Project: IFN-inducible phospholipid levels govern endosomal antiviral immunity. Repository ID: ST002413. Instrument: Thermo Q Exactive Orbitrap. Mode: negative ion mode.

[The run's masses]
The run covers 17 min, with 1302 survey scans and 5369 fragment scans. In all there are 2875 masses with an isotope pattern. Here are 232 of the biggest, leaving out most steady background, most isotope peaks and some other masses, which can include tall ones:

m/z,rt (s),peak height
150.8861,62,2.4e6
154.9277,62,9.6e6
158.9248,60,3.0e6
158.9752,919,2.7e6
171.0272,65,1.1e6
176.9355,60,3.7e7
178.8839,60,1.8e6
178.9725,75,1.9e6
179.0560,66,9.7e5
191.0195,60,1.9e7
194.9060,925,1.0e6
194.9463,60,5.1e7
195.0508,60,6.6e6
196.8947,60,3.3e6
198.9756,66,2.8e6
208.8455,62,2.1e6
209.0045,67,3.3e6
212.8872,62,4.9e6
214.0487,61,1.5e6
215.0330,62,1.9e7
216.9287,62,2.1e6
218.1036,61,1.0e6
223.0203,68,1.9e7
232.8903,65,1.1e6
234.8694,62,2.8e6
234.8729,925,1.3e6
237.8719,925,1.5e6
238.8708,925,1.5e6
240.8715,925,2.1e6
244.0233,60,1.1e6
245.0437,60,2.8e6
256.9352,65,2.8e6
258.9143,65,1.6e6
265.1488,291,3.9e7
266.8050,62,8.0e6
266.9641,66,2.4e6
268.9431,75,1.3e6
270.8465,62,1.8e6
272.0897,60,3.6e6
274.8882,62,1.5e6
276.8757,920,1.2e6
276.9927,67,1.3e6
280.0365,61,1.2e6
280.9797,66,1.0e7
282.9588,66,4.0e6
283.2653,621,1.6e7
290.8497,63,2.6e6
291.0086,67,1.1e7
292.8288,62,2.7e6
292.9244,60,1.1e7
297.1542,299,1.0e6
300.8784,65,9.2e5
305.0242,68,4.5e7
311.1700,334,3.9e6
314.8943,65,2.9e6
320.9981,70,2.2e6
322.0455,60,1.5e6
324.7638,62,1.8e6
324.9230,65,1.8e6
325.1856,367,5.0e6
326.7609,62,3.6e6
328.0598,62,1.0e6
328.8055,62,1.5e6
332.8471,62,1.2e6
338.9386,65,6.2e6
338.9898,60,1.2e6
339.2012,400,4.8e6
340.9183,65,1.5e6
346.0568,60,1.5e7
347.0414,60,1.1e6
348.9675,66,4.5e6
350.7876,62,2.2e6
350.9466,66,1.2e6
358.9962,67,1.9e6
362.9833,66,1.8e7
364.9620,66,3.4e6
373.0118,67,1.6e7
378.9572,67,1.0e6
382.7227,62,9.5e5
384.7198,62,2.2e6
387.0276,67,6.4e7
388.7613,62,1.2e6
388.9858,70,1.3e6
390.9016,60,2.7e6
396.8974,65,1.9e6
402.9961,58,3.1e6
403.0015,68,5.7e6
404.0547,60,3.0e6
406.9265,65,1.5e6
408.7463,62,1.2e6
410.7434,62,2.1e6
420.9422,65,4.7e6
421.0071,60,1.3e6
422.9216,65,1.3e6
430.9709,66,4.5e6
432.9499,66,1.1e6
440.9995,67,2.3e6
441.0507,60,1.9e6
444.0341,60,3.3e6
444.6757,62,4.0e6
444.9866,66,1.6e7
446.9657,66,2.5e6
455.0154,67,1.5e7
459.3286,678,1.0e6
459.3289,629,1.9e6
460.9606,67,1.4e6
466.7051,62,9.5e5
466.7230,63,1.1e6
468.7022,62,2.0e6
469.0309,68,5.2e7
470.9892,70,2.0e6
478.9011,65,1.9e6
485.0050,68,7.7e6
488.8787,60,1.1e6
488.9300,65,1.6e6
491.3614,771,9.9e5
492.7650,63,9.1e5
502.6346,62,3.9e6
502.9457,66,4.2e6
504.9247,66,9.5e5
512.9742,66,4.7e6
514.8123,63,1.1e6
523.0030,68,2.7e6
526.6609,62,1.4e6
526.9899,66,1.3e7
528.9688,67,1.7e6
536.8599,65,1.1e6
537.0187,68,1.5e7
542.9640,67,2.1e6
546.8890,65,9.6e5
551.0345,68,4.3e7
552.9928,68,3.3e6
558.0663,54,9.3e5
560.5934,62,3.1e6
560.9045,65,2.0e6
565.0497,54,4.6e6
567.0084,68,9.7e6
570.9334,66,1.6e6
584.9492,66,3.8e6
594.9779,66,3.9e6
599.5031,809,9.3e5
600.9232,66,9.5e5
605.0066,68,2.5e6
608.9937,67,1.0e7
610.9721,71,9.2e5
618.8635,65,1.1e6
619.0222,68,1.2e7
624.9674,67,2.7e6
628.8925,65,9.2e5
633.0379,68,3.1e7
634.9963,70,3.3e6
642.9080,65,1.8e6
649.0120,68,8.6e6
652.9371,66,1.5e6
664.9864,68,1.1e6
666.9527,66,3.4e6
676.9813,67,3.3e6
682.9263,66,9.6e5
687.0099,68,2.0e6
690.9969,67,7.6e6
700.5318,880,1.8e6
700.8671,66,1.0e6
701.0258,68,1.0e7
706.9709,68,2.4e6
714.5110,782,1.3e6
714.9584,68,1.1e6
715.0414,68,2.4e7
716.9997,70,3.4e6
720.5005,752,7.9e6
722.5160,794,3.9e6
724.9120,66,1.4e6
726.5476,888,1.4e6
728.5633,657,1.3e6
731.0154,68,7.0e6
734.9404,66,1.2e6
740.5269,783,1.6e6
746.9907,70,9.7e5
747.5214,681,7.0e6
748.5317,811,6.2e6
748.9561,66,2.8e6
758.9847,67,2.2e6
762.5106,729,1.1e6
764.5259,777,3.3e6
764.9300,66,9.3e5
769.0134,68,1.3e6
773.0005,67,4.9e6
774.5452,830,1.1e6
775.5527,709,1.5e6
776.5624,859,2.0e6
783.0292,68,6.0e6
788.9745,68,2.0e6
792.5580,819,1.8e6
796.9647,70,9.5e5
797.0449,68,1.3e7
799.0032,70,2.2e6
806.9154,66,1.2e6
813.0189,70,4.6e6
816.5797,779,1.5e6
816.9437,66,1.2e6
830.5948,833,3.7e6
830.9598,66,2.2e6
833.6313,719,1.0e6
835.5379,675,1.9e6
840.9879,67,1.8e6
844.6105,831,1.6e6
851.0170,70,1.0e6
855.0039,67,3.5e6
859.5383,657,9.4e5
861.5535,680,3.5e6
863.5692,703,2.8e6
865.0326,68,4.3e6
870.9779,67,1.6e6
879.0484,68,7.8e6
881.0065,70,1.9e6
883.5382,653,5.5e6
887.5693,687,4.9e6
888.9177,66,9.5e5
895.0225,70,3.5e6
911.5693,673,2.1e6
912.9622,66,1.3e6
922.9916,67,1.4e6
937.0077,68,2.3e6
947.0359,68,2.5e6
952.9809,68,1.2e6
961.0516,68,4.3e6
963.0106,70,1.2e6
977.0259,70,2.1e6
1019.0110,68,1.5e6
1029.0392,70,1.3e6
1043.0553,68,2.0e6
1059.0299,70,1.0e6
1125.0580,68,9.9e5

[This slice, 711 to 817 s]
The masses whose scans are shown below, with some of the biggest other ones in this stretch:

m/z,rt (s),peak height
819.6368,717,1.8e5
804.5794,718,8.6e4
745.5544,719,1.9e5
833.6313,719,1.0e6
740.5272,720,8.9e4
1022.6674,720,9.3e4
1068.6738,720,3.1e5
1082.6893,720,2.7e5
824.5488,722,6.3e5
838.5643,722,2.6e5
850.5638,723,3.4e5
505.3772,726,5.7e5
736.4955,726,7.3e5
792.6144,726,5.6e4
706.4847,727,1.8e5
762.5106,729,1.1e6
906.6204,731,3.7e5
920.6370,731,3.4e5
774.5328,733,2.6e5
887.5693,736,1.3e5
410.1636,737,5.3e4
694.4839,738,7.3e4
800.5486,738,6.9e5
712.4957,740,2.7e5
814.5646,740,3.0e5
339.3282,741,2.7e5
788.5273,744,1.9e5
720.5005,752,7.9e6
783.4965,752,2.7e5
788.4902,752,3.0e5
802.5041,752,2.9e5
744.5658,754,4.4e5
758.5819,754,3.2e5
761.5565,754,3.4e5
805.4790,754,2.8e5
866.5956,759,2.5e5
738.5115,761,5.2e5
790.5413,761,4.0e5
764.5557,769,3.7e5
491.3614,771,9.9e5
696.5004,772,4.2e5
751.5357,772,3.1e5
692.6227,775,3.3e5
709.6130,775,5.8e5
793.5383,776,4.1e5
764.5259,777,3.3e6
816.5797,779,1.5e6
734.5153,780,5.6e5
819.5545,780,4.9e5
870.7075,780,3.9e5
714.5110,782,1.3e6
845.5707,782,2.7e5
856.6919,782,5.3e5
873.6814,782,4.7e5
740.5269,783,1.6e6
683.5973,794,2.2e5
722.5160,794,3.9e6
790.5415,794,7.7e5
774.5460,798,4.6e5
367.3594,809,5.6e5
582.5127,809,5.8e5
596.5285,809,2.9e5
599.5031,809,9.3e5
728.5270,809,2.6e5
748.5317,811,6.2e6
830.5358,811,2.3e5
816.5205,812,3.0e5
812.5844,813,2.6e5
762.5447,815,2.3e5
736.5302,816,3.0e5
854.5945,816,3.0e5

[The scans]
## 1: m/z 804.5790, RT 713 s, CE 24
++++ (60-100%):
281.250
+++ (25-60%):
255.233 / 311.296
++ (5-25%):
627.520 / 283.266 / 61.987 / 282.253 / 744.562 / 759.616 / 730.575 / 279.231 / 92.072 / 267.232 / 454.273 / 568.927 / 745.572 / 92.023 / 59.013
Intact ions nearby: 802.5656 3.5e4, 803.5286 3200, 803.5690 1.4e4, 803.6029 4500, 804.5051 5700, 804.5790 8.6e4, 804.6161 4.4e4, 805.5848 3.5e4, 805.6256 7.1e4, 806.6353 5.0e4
The ion is C43H83NO10P-. Likely class: Glycerophospholipids.
Annotated peaks: 311.296: C20H39O2- | 281.250: C18H33O2- | 255.233: C16H31O2- | 92.072: C3H10NO2-

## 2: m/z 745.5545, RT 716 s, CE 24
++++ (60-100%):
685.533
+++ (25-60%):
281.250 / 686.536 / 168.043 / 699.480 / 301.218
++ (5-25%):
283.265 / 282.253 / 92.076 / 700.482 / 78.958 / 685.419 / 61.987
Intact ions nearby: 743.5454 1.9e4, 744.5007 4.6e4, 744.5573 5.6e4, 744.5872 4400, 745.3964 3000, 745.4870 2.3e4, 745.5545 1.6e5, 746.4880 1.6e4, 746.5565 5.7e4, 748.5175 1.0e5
SM 34:2;O2, C39H77N2O6P, [M+HCOO]-; sphingomyelin by its class-specific fragments.
Annotated peaks: 301.218: C20H29O2- | 283.265: C18H35O2- | 281.250: C18H33O2- | 168.043: C4H11NO4P-

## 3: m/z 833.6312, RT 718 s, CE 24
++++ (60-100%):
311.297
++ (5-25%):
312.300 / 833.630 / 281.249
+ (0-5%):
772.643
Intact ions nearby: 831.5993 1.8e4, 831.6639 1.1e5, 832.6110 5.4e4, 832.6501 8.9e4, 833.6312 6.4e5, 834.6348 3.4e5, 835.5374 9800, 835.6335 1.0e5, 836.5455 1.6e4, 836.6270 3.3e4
Level 3: PG 20:0_20:0 | C46H91O10P | [M-H]-. The spectrum gives chain length, not branching or attachment site.
Annotated peaks: 833.630: C46H90O10P- precursor | 311.297: C20H39O2- | 281.249: C18H33O2-

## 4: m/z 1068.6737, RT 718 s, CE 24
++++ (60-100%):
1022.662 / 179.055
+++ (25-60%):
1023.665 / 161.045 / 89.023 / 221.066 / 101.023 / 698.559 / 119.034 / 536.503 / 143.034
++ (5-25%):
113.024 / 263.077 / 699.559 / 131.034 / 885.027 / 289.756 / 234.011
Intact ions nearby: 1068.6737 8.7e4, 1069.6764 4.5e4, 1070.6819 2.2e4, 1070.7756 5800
The ion is C53H98NO20-.

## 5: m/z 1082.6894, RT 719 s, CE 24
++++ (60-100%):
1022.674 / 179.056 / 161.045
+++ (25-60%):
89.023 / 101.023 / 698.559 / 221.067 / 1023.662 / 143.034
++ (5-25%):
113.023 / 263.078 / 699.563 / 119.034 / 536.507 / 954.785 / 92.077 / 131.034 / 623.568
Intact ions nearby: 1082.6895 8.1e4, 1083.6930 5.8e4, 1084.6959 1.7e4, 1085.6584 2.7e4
The ion is C54H100NO20-. This ion alone may not settle the call.

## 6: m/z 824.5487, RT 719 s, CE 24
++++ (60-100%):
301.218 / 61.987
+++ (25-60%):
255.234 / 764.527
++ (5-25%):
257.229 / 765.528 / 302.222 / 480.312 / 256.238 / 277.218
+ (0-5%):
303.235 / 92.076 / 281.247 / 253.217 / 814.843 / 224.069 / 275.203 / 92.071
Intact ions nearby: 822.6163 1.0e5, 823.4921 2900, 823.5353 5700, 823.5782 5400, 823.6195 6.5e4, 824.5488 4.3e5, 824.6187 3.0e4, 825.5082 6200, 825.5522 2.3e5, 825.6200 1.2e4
phosphatidylcholine; PC 16:0_20:5; C44H78NO8P; [M+HCOO]-.
Annotated peaks: 764.527: C43H75NO8P- (loss of C2H4O2) | 301.218: C20H29O2- | 277.218: C18H29O2- | 257.229: C19H29- | 255.234: C16H31O2- | 253.217: C16H29O2-

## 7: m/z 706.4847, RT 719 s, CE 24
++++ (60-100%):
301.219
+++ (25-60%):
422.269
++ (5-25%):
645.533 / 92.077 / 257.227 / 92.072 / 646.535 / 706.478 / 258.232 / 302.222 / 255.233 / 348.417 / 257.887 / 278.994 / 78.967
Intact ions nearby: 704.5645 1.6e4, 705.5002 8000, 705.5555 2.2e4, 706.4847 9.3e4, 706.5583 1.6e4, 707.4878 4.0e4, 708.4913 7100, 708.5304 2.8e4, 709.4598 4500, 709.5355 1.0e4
C40H69NO7P-; most likely C40H70NO7P as [M-H]-. No structure assigned. Likely class: Glycerophospholipids.
Annotated peaks: 706.478: C40H69NO7P- precursor | 422.269: C20H41NO6P- | 255.233: C16H31O2- | 92.072: C3H10NO2-

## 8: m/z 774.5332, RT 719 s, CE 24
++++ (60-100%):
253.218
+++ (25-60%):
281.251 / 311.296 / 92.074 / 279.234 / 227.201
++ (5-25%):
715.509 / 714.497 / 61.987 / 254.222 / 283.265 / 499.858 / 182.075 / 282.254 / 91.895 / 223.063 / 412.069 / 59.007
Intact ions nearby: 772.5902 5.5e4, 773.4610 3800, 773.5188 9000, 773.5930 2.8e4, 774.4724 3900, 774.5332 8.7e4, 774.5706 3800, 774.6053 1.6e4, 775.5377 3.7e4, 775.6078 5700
The ion is C41H77NO10P-. Likely class: Glycerophospholipids.
Annotated peaks: 311.296: C20H39O2- | 283.265: C18H35O2- | 279.234: C18H31O2- | 253.218: C16H29O2- | 227.201: C14H27O2- | 223.063: C14H9NO2-•

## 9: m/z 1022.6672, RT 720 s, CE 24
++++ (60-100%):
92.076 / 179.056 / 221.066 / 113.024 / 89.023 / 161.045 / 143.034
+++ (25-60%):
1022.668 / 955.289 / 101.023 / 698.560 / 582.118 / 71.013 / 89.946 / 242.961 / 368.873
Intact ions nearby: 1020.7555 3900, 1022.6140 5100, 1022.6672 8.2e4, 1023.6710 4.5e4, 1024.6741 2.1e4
Appears at about the same time as scan 5, and the two masses fit one molecule, C52H97NO18, as [M+CH3COO]- there and [M-H]- here. So this ion is probably C52H96NO18-.

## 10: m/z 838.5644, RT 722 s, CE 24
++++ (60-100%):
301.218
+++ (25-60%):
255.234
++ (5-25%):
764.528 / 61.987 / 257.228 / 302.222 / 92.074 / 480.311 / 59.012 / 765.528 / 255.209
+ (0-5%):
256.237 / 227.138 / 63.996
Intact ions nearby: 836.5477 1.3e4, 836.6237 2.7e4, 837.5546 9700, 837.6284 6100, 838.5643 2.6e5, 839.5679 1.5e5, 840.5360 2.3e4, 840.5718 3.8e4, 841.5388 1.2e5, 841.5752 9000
Level 3: PC 16:0_20:5 | C44H78NO8P | [M+CH3COO]-.
Annotated peaks: 480.311: C23H47NO7P- | 301.218: C20H29O2- | 257.228: C19H29- | 255.234: C16H31O2-

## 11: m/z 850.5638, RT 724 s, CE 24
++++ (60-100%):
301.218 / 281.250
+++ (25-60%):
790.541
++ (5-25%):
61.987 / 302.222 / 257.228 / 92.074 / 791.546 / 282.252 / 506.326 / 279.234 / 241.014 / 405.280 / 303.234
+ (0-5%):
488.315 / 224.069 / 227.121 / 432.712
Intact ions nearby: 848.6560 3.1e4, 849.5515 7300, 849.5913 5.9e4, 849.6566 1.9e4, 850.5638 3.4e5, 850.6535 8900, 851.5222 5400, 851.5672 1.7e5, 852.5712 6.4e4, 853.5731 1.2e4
[M+HCOO]- of PC 18:1_20:5, C46H80NO8P (rule-based lipid annotation).
Annotated peaks: 790.541: C45H77NO8P- (loss of C2H4O2) | 506.326: C25H49NO7P- | 488.315: C25H47NO6P- | 303.234: C20H31O2- | 301.218: C20H29O2- | 281.250: C18H33O2- | 279.234: C18H31O2- | 257.228: C19H29- | 224.069: C7H15NO5P-

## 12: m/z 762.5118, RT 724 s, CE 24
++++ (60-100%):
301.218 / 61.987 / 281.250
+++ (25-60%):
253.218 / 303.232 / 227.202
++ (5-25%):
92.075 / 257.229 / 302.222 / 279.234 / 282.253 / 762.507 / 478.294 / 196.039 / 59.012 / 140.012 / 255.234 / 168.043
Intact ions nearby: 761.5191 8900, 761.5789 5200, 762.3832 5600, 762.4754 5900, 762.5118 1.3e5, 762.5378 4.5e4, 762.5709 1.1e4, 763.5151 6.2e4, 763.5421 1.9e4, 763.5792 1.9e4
Fragments are those of a phosphatidylethanolamine. Mass fits PE 18:1_20:5, C43H74NO8P, as [M-H]-.
Annotated peaks: 762.507: C43H73NO8P- precursor | 478.294: C23H45NO7P- | 301.218: C20H29O2- | 281.250: C18H33O2- | 279.234: C18H31O2- | 257.229: C19H29- | 255.234: C16H31O2- | 253.218: C16H29O2- | 227.202: C14H27O2- | 196.039: C5H11NO5P- | 168.043: C4H11NO4P- | 140.012: C2H7NO4P-

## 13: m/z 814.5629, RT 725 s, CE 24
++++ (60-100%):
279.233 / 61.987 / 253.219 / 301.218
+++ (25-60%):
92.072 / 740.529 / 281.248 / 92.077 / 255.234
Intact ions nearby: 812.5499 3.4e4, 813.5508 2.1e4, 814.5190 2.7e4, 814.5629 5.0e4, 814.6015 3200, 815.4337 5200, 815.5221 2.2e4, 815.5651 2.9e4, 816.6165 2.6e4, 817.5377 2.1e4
phosphatidylcholine; PC 16:1_18:2; C42H78NO8P; [M+CH3COO]-.
Annotated peaks: 301.218: C20H29O2- | 279.233: C18H31O2- | 255.234: C16H31O2- | 253.219: C16H29O2- | 92.072: C3H10NO2-

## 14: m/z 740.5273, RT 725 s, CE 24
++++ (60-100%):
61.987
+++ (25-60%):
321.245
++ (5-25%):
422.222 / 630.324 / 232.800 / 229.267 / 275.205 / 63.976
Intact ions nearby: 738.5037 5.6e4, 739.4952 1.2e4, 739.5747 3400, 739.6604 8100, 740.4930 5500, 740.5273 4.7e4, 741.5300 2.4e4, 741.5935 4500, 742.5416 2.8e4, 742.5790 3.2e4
The ion is C41H75NO8P-. This scan alone may not settle the call.

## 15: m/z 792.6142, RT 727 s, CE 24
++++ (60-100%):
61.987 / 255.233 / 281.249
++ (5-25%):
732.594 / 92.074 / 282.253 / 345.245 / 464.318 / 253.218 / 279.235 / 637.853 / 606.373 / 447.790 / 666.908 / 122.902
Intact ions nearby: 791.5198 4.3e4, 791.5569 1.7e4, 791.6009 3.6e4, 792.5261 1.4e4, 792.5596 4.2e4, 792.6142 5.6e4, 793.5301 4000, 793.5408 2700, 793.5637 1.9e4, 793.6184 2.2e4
The ion is C43H87NO9P-. Likely class: Glycerophospholipids. The spectrum may be mixed.
Annotated peaks: 732.594: C41H83NO7P- (loss of C2H4O2) | 281.249: C18H33O2- | 255.233: C16H31O2- | 253.218: C16H29O2-

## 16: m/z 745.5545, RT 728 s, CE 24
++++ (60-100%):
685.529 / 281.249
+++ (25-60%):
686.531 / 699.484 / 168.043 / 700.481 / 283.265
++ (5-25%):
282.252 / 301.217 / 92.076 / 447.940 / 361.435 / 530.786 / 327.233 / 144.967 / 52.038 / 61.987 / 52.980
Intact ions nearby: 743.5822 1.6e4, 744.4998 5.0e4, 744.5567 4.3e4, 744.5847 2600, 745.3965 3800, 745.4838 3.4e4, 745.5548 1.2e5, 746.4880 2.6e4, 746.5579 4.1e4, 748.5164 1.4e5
Level 3: SM 34:2;O2 | C39H77N2O6P | [M+HCOO]-.
Annotated peaks: 685.529: C38H74N2O6P- (loss of C2H4O2) | 283.265: C18H35O2- | 281.249: C18H33O2- | 168.043: C4H11NO4P-

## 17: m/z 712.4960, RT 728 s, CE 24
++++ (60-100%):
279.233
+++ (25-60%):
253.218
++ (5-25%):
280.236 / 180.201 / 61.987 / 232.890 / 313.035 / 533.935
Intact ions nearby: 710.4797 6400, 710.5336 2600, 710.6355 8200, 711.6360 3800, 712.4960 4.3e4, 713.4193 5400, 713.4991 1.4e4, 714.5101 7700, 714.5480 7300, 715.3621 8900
The ion is C39H71NO8P-. Likely class: Glycerophospholipids.
Annotated peaks: 279.233: C18H31O2- | 253.218: C16H29O2-

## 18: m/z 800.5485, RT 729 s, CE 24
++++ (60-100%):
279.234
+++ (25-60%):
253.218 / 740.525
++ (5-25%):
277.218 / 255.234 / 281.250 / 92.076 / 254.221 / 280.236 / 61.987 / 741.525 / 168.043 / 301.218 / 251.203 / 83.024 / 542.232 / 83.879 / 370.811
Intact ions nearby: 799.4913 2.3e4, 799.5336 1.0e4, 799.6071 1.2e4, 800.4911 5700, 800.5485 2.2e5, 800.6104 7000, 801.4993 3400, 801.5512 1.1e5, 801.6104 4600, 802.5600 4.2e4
Comes out with scan 13, and together they fit one molecule, C42H78NO8P, as [M+CH3COO]- there and [M+HCOO]- here. PC 16:1_18:2, C42H78NO8P, [M+HCOO]-; phosphatidylcholine by its class-specific fragments. Chain lengths come from the fragments; sn-positions and double-bond positions are open.
Annotated peaks: 740.525: C41H75NO8P- (loss of C2H4O2) | 301.218: C20H29O2- | 281.250: C18H33O2- | 279.234: C18H31O2- | 277.218: C18H29O2- | 255.234: C16H31O2- | 253.218: C16H29O2- | 251.203: C16H27O2- | 168.043: C4H11NO4P-

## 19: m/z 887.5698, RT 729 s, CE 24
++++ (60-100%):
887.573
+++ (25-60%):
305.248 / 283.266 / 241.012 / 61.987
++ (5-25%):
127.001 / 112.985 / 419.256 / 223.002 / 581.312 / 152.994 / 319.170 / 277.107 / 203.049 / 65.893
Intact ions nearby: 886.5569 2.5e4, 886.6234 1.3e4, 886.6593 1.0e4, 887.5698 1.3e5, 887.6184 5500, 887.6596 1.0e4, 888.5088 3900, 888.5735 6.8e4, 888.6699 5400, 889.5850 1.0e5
The fragments point to phosphatidylinositol: PI 18:0_20:3, C47H85O13P, [M-H]-. Double-bond positions are not determined.
Annotated peaks: 887.573: C47H84O13P- precursor | 581.312: C27H50O11P- | 319.170: C22H23O2- | 305.248: C20H33O2- | 283.266: C18H35O2- | 277.107: C8H22O8P- | 241.012: C6H10O8P- | 223.002: C6H8O7P- | 203.049: C8H12O4P-

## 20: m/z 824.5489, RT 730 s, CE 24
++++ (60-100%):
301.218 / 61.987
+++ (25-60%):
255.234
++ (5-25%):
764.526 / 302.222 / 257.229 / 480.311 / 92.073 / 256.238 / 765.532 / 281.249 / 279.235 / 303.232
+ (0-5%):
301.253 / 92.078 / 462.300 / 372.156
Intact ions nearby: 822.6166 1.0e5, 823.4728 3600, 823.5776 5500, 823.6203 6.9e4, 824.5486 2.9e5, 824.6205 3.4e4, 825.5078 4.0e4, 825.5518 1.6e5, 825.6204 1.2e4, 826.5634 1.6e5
Comes out with scan 10, and the two masses fit one molecule, C44H78NO8P, as [M+CH3COO]- there and [M+HCOO]- here. phosphatidylcholine; PC 16:0_20:5; C44H78NO8P; [M+HCOO]-.
Annotated peaks: 764.526: C43H75NO8P- (loss of C2H4O2) | 480.311: C23H47NO7P- | 301.218: C20H29O2- | 281.249: C18H33O2- | 257.229: C19H29- | 255.234: C16H31O2-

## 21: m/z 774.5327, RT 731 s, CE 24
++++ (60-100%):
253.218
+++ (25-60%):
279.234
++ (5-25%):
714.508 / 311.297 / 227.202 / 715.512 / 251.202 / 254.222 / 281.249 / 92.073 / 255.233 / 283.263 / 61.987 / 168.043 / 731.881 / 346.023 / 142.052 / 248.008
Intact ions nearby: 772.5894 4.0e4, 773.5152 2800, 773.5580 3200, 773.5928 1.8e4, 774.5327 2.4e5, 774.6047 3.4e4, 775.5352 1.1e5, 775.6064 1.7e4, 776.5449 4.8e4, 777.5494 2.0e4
PC 16:1_16:1, C40H76NO8P, [M+HCOO]-; phosphatidylcholine by its class-specific fragments.
Annotated peaks: 714.508: C39H73NO8P- (loss of C2H4O2) | 281.249: C18H33O2- | 279.234: C18H31O2- | 255.233: C16H31O2- | 253.218: C16H29O2- | 251.202: C16H27O2- | 227.202: C14H27O2- | 168.043: C4H11NO4P- | 142.052: C6H8NO3- | 92.073: C3H10NO2-

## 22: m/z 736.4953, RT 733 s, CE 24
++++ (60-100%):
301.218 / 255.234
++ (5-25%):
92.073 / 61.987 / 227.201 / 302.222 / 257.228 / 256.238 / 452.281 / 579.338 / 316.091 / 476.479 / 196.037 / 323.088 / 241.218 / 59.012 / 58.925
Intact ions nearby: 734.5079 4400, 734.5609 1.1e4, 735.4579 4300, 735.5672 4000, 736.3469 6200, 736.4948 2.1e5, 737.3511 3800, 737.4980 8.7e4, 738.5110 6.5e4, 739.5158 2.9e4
Tentative composition C41H71NO8P-. This spectrum alone may not be enough to confirm it.
Annotated peaks: 301.218: C20H29O2- | 257.228: C19H29- | 255.234: C16H31O2- | 241.218: C15H29O2-

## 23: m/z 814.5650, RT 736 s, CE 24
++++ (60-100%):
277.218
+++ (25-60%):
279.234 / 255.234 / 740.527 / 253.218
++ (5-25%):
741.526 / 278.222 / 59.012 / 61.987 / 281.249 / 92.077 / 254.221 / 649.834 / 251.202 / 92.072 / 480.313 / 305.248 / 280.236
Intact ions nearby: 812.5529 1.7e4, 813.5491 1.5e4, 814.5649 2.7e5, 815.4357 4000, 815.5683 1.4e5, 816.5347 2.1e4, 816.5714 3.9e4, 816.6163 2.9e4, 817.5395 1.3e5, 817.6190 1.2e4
Lipid: PC 34:3 (C42H78NO8P, [M+CH3COO]-). Sum composition; the individual chains are not resolved.
Annotated peaks: 740.527: C41H75NO8P- (loss of C3H6O2) | 281.249: C18H33O2- | 279.234: C18H31O2- | 277.218: C18H29O2- | 255.234: C16H31O2- | 253.218: C16H29O2- | 251.202: C16H27O2- | 92.072: C3H10NO2-

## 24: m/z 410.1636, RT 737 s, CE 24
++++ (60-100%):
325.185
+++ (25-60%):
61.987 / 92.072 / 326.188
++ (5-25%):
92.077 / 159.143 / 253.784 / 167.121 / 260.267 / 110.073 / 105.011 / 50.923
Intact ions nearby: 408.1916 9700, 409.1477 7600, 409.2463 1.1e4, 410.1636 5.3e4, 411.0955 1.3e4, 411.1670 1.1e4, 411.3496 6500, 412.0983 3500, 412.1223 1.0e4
No confident formula. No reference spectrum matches.

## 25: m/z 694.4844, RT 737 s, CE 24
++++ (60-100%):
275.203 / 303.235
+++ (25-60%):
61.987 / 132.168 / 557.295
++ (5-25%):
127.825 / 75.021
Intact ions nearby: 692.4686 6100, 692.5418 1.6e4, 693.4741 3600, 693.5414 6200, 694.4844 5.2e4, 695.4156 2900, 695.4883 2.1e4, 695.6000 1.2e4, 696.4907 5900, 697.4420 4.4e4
Tentative composition C39H69NO7P-.
Annotated peaks: 275.203: C18H27O2-

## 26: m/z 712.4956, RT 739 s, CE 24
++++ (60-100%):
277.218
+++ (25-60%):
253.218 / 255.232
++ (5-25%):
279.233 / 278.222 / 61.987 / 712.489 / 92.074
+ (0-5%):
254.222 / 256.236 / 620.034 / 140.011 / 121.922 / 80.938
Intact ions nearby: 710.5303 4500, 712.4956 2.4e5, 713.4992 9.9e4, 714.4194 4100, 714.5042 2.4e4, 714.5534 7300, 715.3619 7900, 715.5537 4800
phosphatidylethanolamine; PE 34:3; C39H72NO8P; [M-H]-.
Annotated peaks: 712.489: C39H71NO8P- precursor | 279.233: C18H31O2- | 277.218: C18H29O2- | 253.218: C16H29O2-

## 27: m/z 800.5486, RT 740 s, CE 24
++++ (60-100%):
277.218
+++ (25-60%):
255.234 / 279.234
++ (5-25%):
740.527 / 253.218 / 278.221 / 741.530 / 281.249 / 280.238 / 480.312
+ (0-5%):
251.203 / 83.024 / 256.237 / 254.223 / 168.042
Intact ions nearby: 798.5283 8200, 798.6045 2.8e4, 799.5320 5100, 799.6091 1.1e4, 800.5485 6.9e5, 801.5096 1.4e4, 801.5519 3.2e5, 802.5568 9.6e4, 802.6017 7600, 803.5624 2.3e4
This mass peaks at the same time as that of scan 13, and the two masses fit one molecule, C42H78NO8P, as [M+CH3COO]- there and [M+HCOO]- here. PC 34:3, C42H78NO8P, [M+HCOO]-; phosphatidylcholine by its class-specific fragments. Only the total of carbons and double bonds is known.
Annotated peaks: 740.527: C41H75NO8P- (loss of C2H4O2) | 480.312: C23H47NO7P- | 281.249: C18H33O2- | 279.234: C18H31O2- | 277.218: C18H29O2- | 255.234: C16H31O2- | 253.218: C16H29O2- | 251.203: C16H27O2-

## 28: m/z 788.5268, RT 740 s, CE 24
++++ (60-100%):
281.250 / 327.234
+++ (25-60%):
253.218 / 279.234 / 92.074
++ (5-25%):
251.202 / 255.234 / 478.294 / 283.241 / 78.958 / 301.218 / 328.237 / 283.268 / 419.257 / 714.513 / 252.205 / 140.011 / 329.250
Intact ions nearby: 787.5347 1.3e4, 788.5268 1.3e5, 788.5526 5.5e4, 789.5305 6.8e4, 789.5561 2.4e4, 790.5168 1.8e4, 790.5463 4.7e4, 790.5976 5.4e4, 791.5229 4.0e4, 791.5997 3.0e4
[M-H]- of PE 18:1_22:6, C45H76NO8P (rule-based lipid annotation).
Annotated peaks: 478.294: C23H45NO7P- | 419.257: C21H40O6P- | 327.234: C22H31O2- | 301.218: C20H29O2- | 281.250: C18H33O2- | 279.234: C18H31O2- | 255.234: C16H31O2- | 253.218: C16H29O2- | 251.202: C16H27O2- | 140.011: C2H7NO4P-

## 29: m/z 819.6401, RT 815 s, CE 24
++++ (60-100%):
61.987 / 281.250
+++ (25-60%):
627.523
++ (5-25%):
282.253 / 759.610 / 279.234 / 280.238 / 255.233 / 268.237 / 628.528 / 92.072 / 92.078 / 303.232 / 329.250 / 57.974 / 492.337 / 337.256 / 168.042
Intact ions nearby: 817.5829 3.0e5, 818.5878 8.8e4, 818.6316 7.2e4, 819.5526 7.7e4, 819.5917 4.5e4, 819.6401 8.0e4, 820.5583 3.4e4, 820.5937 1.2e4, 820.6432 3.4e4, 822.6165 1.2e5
No confident formula. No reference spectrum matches. The spectrum may be mixed.

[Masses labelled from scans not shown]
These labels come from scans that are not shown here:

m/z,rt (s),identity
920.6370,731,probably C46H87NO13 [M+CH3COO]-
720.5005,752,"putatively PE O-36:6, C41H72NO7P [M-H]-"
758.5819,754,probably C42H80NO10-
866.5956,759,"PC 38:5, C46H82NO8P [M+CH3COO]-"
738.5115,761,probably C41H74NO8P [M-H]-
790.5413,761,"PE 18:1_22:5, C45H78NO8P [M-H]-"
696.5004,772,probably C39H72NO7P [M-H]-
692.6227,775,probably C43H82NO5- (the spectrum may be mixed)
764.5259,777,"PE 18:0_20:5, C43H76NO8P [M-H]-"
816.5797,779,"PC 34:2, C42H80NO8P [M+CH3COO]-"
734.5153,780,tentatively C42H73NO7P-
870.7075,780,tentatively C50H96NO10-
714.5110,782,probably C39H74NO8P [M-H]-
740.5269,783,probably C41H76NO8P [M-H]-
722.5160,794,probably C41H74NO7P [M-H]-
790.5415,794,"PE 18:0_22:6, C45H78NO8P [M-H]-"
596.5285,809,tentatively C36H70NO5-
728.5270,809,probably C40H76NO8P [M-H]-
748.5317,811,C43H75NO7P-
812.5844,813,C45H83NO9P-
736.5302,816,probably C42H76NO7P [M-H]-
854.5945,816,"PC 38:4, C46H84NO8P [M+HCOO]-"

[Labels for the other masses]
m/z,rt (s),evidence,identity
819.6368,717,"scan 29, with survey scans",probably an isotope peak of 818.6317
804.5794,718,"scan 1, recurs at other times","C43H83NO10P- (perhaps background, or a peak's tail)"
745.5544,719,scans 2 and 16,"SM 34:2;O2, C39H77N2O6P [M+HCOO]-"
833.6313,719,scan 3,"PG 20:0_20:0 or its isomer BMP, C46H91O10P [M-H]-"
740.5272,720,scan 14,probably C41H75NO8P-
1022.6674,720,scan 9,probably C52H97NO18 [M-H]-
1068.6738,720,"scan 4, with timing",probably [M+HCOO]- of the molecule that gives 1022.6674 (C52H97NO18)
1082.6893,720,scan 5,probably C54H100NO20-
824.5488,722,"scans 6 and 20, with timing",probably [M+HCOO]- of the molecule that gives 838.5643 (PC 16:0_20:5)
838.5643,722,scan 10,"PC 16:0_20:5, C44H78NO8P [M+CH3COO]-"
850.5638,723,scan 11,"PC 18:1_20:5, C46H80NO8P [M+HCOO]-"
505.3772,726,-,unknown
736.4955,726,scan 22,tentatively C41H71NO8P-
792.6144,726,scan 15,C43H87NO9P- (the spectrum may be mixed)
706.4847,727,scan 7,probably C40H70NO7P [M-H]-
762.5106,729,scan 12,"PE 18:1_20:5, C43H74NO8P [M-H]-"
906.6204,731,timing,probably [M+HCOO]- of the molecule that gives 920.6370 (C46H87NO13)
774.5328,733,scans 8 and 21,"PC 16:1_16:1, C40H76NO8P [M+HCOO]-"
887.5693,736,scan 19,"PI 18:0_20:3, C47H85O13P [M-H]-"
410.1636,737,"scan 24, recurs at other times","unknown (perhaps background, or a peak's tail)"
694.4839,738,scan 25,tentatively C39H69NO7P-
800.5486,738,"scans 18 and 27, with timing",probably [M+HCOO]- of the molecule that gives 814.5646 (PC 16:1_18:2)
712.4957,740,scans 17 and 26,"PE 34:3, C39H72NO8P [M-H]-"
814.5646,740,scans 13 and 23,"PC 16:1_18:2, C42H78NO8P [M+CH3COO]-"
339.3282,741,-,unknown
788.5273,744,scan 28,"PE 18:1_22:6, C45H76NO8P [M-H]-"
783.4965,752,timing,probably [M+NO3]- of the molecule that gives 720.5005 (putatively PE O-36:6)
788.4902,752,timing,probably [M-H+HCOONa]- of the molecule that gives 720.5005 (putatively PE O-36:6)
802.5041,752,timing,probably [M-H+CH3COONa]- of the molecule that gives 720.5005 (putatively PE O-36:6)
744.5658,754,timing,probably [M+HCOO]- of the molecule that gives 758.5819 (C40H77NO8)
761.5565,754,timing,probably [M+NO3]- of the molecule that gives 758.5819 (C40H77NO8)
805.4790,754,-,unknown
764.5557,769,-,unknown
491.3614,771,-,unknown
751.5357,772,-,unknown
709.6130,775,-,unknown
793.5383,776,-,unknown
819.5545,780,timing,probably [M+NO3]- of the molecule that gives 816.5797 (PC 34:2)
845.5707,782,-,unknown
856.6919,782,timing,probably [M+HCOO]- of the molecule that gives 870.7075 (tentatively C48H93NO8)
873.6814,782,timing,probably [M+NO3]- of the molecule that gives 870.7075 (tentatively C48H93NO8)
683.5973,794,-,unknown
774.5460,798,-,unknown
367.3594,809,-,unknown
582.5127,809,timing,probably [M+HCOO]- of the molecule that gives 596.5285 (tentatively C34H67NO3)
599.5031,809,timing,probably [M+NO3]- of the molecule that gives 596.5285 (tentatively C34H67NO3)
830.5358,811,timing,probably [M-H+CH3COONa]- of the molecule that gives 748.5317 (C43H76NO7P)
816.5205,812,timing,probably [M-H+HCOONa]- of the molecule that gives 748.5317 (C43H76NO7P)
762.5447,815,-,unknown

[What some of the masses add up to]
- At 720 s, 2 masses probably come from one molecule, C52H97NO18: 1022.6674 [M-H]- and 1068.6738 [M+HCOO]-.
- At 722 s, 2 masses probably come from one molecule, PC 16:0_20:5 (C44H78NO8P): 838.5643 [M+CH3COO]- and 824.5488 [M+HCOO]-.
- At 731 s, 2 masses probably come from one molecule, C46H87NO13: 920.6370 [M+CH3COO]- and 906.6204 [M+HCOO]-.
- At 740 s, 2 masses probably come from one molecule, PC 16:1_18:2 (C42H78NO8P): 814.5646 [M+CH3COO]- and 800.5486 [M+HCOO]-.
- At 752 s, 4 masses probably come from one molecule, putatively PE O-36:6 (C41H72NO7P): 720.5005 [M-H]-, 783.4965 [M+NO3]-, 788.4902 [M-H+HCOONa]- and 802.5041 [M-H+CH3COONa]-.
- At 754 s, 3 masses probably come from one molecule, C40H77NO8: 758.5819 [M+CH3COO]-, 744.5658 [M+HCOO]- and 761.5565 [M+NO3]-.
- At 779 s, 2 masses probably come from one molecule, PC 34:2 (C42H80NO8P): 816.5797 [M+CH3COO]- and 819.5545 [M+NO3]-.
- At 780 s, 3 masses probably come from one molecule, C48H93NO8: 870.7075 [M+CH3COO]-, 856.6919 [M+HCOO]- and 873.6814 [M+NO3]-.
- At 809 s, 3 masses probably come from one molecule, C34H67NO3: 596.5285 [M+CH3COO]-, 582.5127 [M+HCOO]- and 599.5031 [M+NO3]-.
- At 811 s, 3 masses probably come from one molecule, C43H76NO7P: 748.5317 [M-H]-, 816.5205 [M-H+HCOONa]- and 830.5358 [M-H+CH3COONa]-.